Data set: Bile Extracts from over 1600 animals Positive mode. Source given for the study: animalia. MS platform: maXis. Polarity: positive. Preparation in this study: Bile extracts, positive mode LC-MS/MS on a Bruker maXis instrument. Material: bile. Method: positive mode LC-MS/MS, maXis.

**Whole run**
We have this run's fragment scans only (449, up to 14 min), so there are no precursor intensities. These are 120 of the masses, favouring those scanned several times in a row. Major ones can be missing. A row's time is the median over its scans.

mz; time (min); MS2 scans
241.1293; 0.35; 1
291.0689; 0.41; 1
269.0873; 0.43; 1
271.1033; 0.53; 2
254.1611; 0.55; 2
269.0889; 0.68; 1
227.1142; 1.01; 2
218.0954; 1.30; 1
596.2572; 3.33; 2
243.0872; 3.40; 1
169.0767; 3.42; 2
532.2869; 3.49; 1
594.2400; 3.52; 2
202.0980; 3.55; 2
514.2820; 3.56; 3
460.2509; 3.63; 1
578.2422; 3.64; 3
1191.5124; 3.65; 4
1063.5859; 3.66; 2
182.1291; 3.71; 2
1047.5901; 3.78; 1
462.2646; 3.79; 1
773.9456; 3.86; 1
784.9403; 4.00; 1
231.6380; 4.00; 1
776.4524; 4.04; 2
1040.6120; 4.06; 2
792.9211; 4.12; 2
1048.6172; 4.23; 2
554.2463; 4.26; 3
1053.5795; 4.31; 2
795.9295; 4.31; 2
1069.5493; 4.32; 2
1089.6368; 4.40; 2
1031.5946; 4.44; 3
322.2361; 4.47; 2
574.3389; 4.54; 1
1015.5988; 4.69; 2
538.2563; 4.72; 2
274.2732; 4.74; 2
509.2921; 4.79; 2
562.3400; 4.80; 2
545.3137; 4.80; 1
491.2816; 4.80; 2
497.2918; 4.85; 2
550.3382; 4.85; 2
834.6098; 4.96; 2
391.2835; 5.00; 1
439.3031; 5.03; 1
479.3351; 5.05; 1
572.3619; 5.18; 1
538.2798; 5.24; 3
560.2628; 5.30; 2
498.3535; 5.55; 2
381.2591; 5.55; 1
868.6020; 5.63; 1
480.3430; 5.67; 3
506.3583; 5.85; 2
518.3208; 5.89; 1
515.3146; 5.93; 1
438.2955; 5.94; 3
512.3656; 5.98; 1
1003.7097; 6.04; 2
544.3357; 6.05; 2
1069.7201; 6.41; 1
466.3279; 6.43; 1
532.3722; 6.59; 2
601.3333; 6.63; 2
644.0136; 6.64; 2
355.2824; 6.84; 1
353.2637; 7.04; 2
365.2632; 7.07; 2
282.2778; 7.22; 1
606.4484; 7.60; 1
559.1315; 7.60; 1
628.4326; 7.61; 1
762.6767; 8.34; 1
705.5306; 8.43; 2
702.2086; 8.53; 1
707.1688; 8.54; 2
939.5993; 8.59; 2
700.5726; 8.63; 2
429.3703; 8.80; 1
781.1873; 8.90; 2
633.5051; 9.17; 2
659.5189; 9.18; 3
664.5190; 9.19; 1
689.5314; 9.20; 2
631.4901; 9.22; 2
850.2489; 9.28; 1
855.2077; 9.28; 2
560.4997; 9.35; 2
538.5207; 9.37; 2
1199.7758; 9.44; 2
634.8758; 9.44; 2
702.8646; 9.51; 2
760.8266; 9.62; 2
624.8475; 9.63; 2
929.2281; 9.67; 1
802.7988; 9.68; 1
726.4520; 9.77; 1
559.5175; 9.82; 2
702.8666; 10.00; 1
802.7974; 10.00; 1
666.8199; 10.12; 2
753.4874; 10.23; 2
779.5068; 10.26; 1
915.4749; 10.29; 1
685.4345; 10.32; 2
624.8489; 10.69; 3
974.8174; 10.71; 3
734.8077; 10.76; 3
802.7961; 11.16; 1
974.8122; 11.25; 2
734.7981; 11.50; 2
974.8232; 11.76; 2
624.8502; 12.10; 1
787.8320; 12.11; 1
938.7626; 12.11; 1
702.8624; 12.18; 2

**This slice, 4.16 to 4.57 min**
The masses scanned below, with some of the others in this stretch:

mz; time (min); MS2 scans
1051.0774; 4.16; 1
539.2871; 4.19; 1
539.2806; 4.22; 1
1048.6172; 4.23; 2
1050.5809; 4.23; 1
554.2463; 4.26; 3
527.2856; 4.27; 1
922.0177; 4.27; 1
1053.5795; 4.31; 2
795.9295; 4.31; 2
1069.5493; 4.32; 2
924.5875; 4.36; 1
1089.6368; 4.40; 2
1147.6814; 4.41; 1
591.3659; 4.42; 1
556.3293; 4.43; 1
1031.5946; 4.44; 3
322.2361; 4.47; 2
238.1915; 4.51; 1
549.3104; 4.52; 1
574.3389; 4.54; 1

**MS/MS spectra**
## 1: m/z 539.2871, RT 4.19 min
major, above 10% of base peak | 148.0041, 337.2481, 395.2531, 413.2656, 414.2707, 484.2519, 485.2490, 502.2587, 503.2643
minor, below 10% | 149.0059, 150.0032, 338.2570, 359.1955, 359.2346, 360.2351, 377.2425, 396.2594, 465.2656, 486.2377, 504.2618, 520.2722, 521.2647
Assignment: [M+Na]+ of C26H45NO7S; a weak lead is Taurocholic acid, CC(CCC(=O)NCCS(=O)(=O)O)C1CCC2C3C(O)CC4CC(O)CCC4(C)C3CC(O)C12C or something close to it. What was isolated is the M+1 isotope of that ion.

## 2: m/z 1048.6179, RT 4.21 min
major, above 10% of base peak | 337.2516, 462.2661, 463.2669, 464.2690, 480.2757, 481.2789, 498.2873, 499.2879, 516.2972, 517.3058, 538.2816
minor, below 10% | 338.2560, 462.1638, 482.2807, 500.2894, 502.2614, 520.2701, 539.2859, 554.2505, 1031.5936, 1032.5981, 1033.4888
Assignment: Ion formula C52H94N3O14S2+; adduct and structure open. This ion alone may not settle the call.
Annotated peaks: 1031.5936 C52H91N2O14S2+ (NH3 lost)

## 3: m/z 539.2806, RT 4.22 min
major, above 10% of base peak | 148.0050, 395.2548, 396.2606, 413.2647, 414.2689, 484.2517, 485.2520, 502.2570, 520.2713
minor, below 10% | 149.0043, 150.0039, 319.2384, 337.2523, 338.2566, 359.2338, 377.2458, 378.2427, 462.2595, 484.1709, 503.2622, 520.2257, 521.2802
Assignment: [M+Na]+ of C26H45NO7S; a weak lead is Taurocholic acid, CC(CCC(=O)NCCS(=O)(=O)O)C1CCC2C3C(O)CC4CC(O)CCC4(C)C3CC(O)C12C or something close to it. What was isolated is the M+1 isotope of that ion.

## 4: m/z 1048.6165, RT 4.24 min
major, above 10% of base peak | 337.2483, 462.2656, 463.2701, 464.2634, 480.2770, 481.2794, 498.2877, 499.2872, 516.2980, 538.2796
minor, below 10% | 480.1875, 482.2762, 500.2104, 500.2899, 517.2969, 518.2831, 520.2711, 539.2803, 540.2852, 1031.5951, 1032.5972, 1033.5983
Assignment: Ion formula C52H94N3O14S2+; adduct and structure open. This ion alone may not settle the call.
Annotated peaks: 1031.5951 C52H91N2O14S2+ (NH3 lost)

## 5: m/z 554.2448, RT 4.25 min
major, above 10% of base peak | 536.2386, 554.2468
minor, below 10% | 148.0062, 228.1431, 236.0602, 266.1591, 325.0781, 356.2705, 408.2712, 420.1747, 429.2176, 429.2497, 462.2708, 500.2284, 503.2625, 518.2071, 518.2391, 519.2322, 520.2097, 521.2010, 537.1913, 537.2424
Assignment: Ion formula probably C29H36N3O8+. This scan alone may not settle the call.
Annotated peaks: 266.1591 C11H24NO6+; 429.2176 C27H29N2O3+; 500.2284 C27H34NO8+ (C2H2N2 lost); 520.2097 C28H30N3O7+; 536.2386 C29H34N3O7+ (H2O lost); 554.2468 C29H36N3O8+ (precursor)

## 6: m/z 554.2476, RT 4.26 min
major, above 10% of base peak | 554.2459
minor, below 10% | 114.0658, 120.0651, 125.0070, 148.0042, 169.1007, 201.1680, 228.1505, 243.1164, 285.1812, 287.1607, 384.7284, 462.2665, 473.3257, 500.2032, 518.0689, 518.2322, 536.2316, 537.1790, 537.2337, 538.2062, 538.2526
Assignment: Ion formula probably C29H36N3O8+. This scan alone may not settle the call.

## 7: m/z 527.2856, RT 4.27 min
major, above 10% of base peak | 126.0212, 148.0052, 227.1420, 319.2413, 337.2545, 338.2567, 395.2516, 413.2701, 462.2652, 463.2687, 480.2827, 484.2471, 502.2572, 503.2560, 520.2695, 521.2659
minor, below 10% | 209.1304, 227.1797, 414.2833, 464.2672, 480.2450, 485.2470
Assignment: Ion formula C27H43O10+; adduct and structure open. This scan alone may not settle the call.

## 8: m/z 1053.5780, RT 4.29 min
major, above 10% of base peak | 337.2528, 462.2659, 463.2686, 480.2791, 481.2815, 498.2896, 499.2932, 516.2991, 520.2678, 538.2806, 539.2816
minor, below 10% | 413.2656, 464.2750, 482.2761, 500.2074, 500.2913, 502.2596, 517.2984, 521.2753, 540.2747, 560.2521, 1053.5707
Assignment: Ion formula C52H90N2NaO14S2+; adduct and structure open. Class: Steroids and steroid derivatives.

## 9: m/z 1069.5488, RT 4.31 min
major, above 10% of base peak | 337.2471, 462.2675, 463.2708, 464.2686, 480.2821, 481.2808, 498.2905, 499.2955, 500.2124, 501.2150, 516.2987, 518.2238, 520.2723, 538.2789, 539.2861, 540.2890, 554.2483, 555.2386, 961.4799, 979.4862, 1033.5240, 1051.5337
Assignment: Ion formula C52H90KN2O14S2+; adduct and structure open. This ion alone may not settle the call.
Annotated peaks: 1033.5240 C52H86KN2O12S2+ (2 H2O lost); 1051.5337 C52H88KN2O13S2+ (H2O lost)

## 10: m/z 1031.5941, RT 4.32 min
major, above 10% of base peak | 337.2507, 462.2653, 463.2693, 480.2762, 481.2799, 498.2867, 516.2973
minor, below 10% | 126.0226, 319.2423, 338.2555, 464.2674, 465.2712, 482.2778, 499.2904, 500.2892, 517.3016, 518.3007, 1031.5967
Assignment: Ion formula C52H91N2O14S2+; adduct and structure open.

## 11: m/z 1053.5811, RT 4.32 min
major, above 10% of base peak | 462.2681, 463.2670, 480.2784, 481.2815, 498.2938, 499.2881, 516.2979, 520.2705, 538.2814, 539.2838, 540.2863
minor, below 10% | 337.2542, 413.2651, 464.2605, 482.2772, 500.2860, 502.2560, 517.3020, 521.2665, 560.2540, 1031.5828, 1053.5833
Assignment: Ion formula C52H90N2NaO14S2+; adduct and structure open.

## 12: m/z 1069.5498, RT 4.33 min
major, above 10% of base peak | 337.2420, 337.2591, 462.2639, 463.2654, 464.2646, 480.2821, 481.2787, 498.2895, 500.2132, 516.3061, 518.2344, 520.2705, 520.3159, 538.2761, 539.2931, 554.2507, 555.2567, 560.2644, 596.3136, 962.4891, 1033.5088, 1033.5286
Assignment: Ion formula C52H90KN2O14S2+; adduct and structure open. This ion alone may not settle the call.
Annotated peaks: 337.2420 C17H37O4S+; 962.4891 C49H81KNO11S2+; 1033.5286 C52H86KN2O12S2+ (2 H2O lost)

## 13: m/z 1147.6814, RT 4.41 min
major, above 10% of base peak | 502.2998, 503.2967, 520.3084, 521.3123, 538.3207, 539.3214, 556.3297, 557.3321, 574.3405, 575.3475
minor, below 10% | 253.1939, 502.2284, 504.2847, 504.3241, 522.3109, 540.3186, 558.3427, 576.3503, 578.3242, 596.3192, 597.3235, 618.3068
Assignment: Ion formula C58H103N2O16S2+; adduct and structure open. Much of the strong signal is not assigned to this ion.

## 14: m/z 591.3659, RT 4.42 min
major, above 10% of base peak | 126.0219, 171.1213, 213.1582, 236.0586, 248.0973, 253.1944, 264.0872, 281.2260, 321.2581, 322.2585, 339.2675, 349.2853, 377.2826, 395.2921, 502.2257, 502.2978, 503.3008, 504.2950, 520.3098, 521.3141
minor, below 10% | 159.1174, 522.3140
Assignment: Tentatively CC(CCC(O)C(C)C(=O)NCCS(=O)(=O)O)C1CCC2C3C(O)CC4CC(O)CCC4(C)C3CC(O)C12C (C29H51NO8S, [M+NH4]+).
Structure candidates for C29H51NO8S [M+NH4]+, most likely first: CC(CCC(O)C(C)C(=O)NCCS(=O)(=O)O)C1CCC2C3C(O)CC4CC(O)CCC4(C)C3CC(O)C12C, p=58%; other, p=42%
Annotated peaks: 126.0219 C2H8NO3S+; 159.1174 C12H15+; 171.1213 C10H19S+; 213.1582 C11H21N2O2+; 236.0586 C8H14NO5S+; 248.0973 C10H18NO4S+; 253.1944 C19H25+; 281.2260 C21H29+; 339.2675 C19H35N2O3+; 502.2978 C29H44NO4S+; 504.2950 C25H46NO7S+ (C4H9NO lost); 520.3098 C29H46NO5S+

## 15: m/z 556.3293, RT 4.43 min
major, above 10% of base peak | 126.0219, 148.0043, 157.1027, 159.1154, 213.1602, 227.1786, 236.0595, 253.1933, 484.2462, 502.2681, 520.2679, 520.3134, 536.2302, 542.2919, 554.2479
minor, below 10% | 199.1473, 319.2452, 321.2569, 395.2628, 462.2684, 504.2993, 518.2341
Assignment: Appears at about the same time as scan 14, and the two masses fit one molecule, C29H51NO8S, as [M+NH4]+ there and [M+H-H2O]+ here. So this ion is probably C29H50NO7S+.

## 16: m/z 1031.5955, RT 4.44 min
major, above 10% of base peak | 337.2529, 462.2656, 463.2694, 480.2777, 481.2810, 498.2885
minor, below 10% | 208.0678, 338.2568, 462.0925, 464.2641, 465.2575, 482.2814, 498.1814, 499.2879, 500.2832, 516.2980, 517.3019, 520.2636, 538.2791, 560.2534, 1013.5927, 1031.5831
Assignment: Ion formula C52H91N2O14S2+; adduct and structure open. Class: Steroids and steroid derivatives.

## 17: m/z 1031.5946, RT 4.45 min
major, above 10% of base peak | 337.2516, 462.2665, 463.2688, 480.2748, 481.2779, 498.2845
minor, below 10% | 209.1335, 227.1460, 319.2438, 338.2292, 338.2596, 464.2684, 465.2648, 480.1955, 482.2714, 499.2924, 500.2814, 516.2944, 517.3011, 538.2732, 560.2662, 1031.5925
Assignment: Ion formula C52H91N2O14S2+; adduct and structure open. Class: Steroids and steroid derivatives.

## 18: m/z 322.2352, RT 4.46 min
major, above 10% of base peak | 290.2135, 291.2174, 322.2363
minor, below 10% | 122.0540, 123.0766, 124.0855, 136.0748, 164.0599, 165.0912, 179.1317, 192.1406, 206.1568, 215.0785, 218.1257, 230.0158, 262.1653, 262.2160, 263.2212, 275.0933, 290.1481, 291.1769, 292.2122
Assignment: Likely formula C19H31NO3 ([M+H]+, ion C19H32NO3+).
Annotated peaks: 136.0748 C8H10NO+; 192.1406 C12H18NO+; 262.2160 C17H28NO+ (C2H4O2 lost); 290.2135 C18H28NO2+ (CH4O lost); 322.2363 C19H32NO3+ (precursor)

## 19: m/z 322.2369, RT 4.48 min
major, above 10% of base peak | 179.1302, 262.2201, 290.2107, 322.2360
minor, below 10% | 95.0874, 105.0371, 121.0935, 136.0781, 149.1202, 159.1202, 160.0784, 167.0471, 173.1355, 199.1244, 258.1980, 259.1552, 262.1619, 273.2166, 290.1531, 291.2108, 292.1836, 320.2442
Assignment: Ion formula probably C19H32NO3+. This scan alone may not settle the call.
Annotated peaks: 95.0874 C7H11+; 290.2107 C18H28NO2+ (CH4O lost); 322.2360 C19H32NO3+ (precursor)

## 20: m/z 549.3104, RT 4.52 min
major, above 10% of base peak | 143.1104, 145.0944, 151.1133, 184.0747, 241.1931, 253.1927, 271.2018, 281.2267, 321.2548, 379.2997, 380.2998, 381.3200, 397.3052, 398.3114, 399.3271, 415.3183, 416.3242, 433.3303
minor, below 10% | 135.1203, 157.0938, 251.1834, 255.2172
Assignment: Likely formula C27H48O9S ([M+H]+, ion C27H49O9S+). Much of the strong signal is not assigned to this ion.

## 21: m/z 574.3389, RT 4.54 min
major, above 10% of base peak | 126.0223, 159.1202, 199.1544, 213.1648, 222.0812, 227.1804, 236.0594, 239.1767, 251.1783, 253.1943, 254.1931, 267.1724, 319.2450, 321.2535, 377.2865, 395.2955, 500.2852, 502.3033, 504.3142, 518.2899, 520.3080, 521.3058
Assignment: [M+H]+ of C29H51NO8S; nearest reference CC(CCC(O)C(C)C(=O)NCCS(=O)(=O)O)C1CCC2C3C(O)CC4CC(O)CCC4(C)C3CC(O)C12C, or a close isomer.
Annotated peaks: 126.0223 C2H8NO3S+; 159.1202 C9H19S+; 236.0594 C8H14NO5S+; 253.1943 C19H25+; 267.1724 C19H23O+; 502.3033 C29H44NO4S+; 520.3080 C29H46NO5S+ (3 H2O lost)

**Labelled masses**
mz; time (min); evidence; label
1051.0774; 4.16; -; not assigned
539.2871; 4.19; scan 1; perhaps an isotope peak of C26H45NNaO7S+
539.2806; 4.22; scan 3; perhaps an isotope peak of C26H45NNaO7S+
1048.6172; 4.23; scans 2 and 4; probably C52H94N3O14S2+
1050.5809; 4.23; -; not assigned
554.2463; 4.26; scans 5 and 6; tentatively C29H36N3O8+
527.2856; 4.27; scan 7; probably C27H43O10+
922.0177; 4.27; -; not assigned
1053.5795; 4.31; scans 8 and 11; C52H90N2NaO14S2+
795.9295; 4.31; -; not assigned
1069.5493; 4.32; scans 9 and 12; probably C52H90KN2O14S2+
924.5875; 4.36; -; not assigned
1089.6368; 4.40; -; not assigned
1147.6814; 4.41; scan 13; probably C58H103N2O16S2+ (the spectrum may be mixed)
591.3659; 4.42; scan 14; tentatively CC(CCC(O)C(C)C(=O)NCCS(=O)(=O)O)C1CCC2C3C(O)CC4CC(O)CCC4(C)C3CC(O)C12C, C29H51NO8S [M+NH4]+
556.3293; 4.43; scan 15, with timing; probably [M+H-H2O]+ of the molecule that gives 591.3659 (C29H51NO8S)
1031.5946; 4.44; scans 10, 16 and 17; C52H91N2O14S2+
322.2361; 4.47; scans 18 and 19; probably C19H31NO3 [M+H]+
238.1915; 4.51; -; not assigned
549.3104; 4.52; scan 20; probably C27H48O9S [M+H]+ (the spectrum may be mixed)
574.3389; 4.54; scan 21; tentatively CC(CCC(O)C(C)C(=O)NCCS(=O)(=O)O)C1CCC2C3C(O)CC4CC(O)CCC4(C)C3CC(O)C12C or an isomer, C29H51NO8S [M+H]+

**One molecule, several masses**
- At 4.42 min, 2 masses probably come from one molecule, tentatively CC(CCC(O)C(C)C(=O)NCCS(=O)(=O)O)C1CCC2C3C(O)CC4CC(O)CCC4(C)C3CC(O)C12C (C29H51NO8S): 591.3659 [M+NH4]+ and 556.3293 [M+H-H2O]+.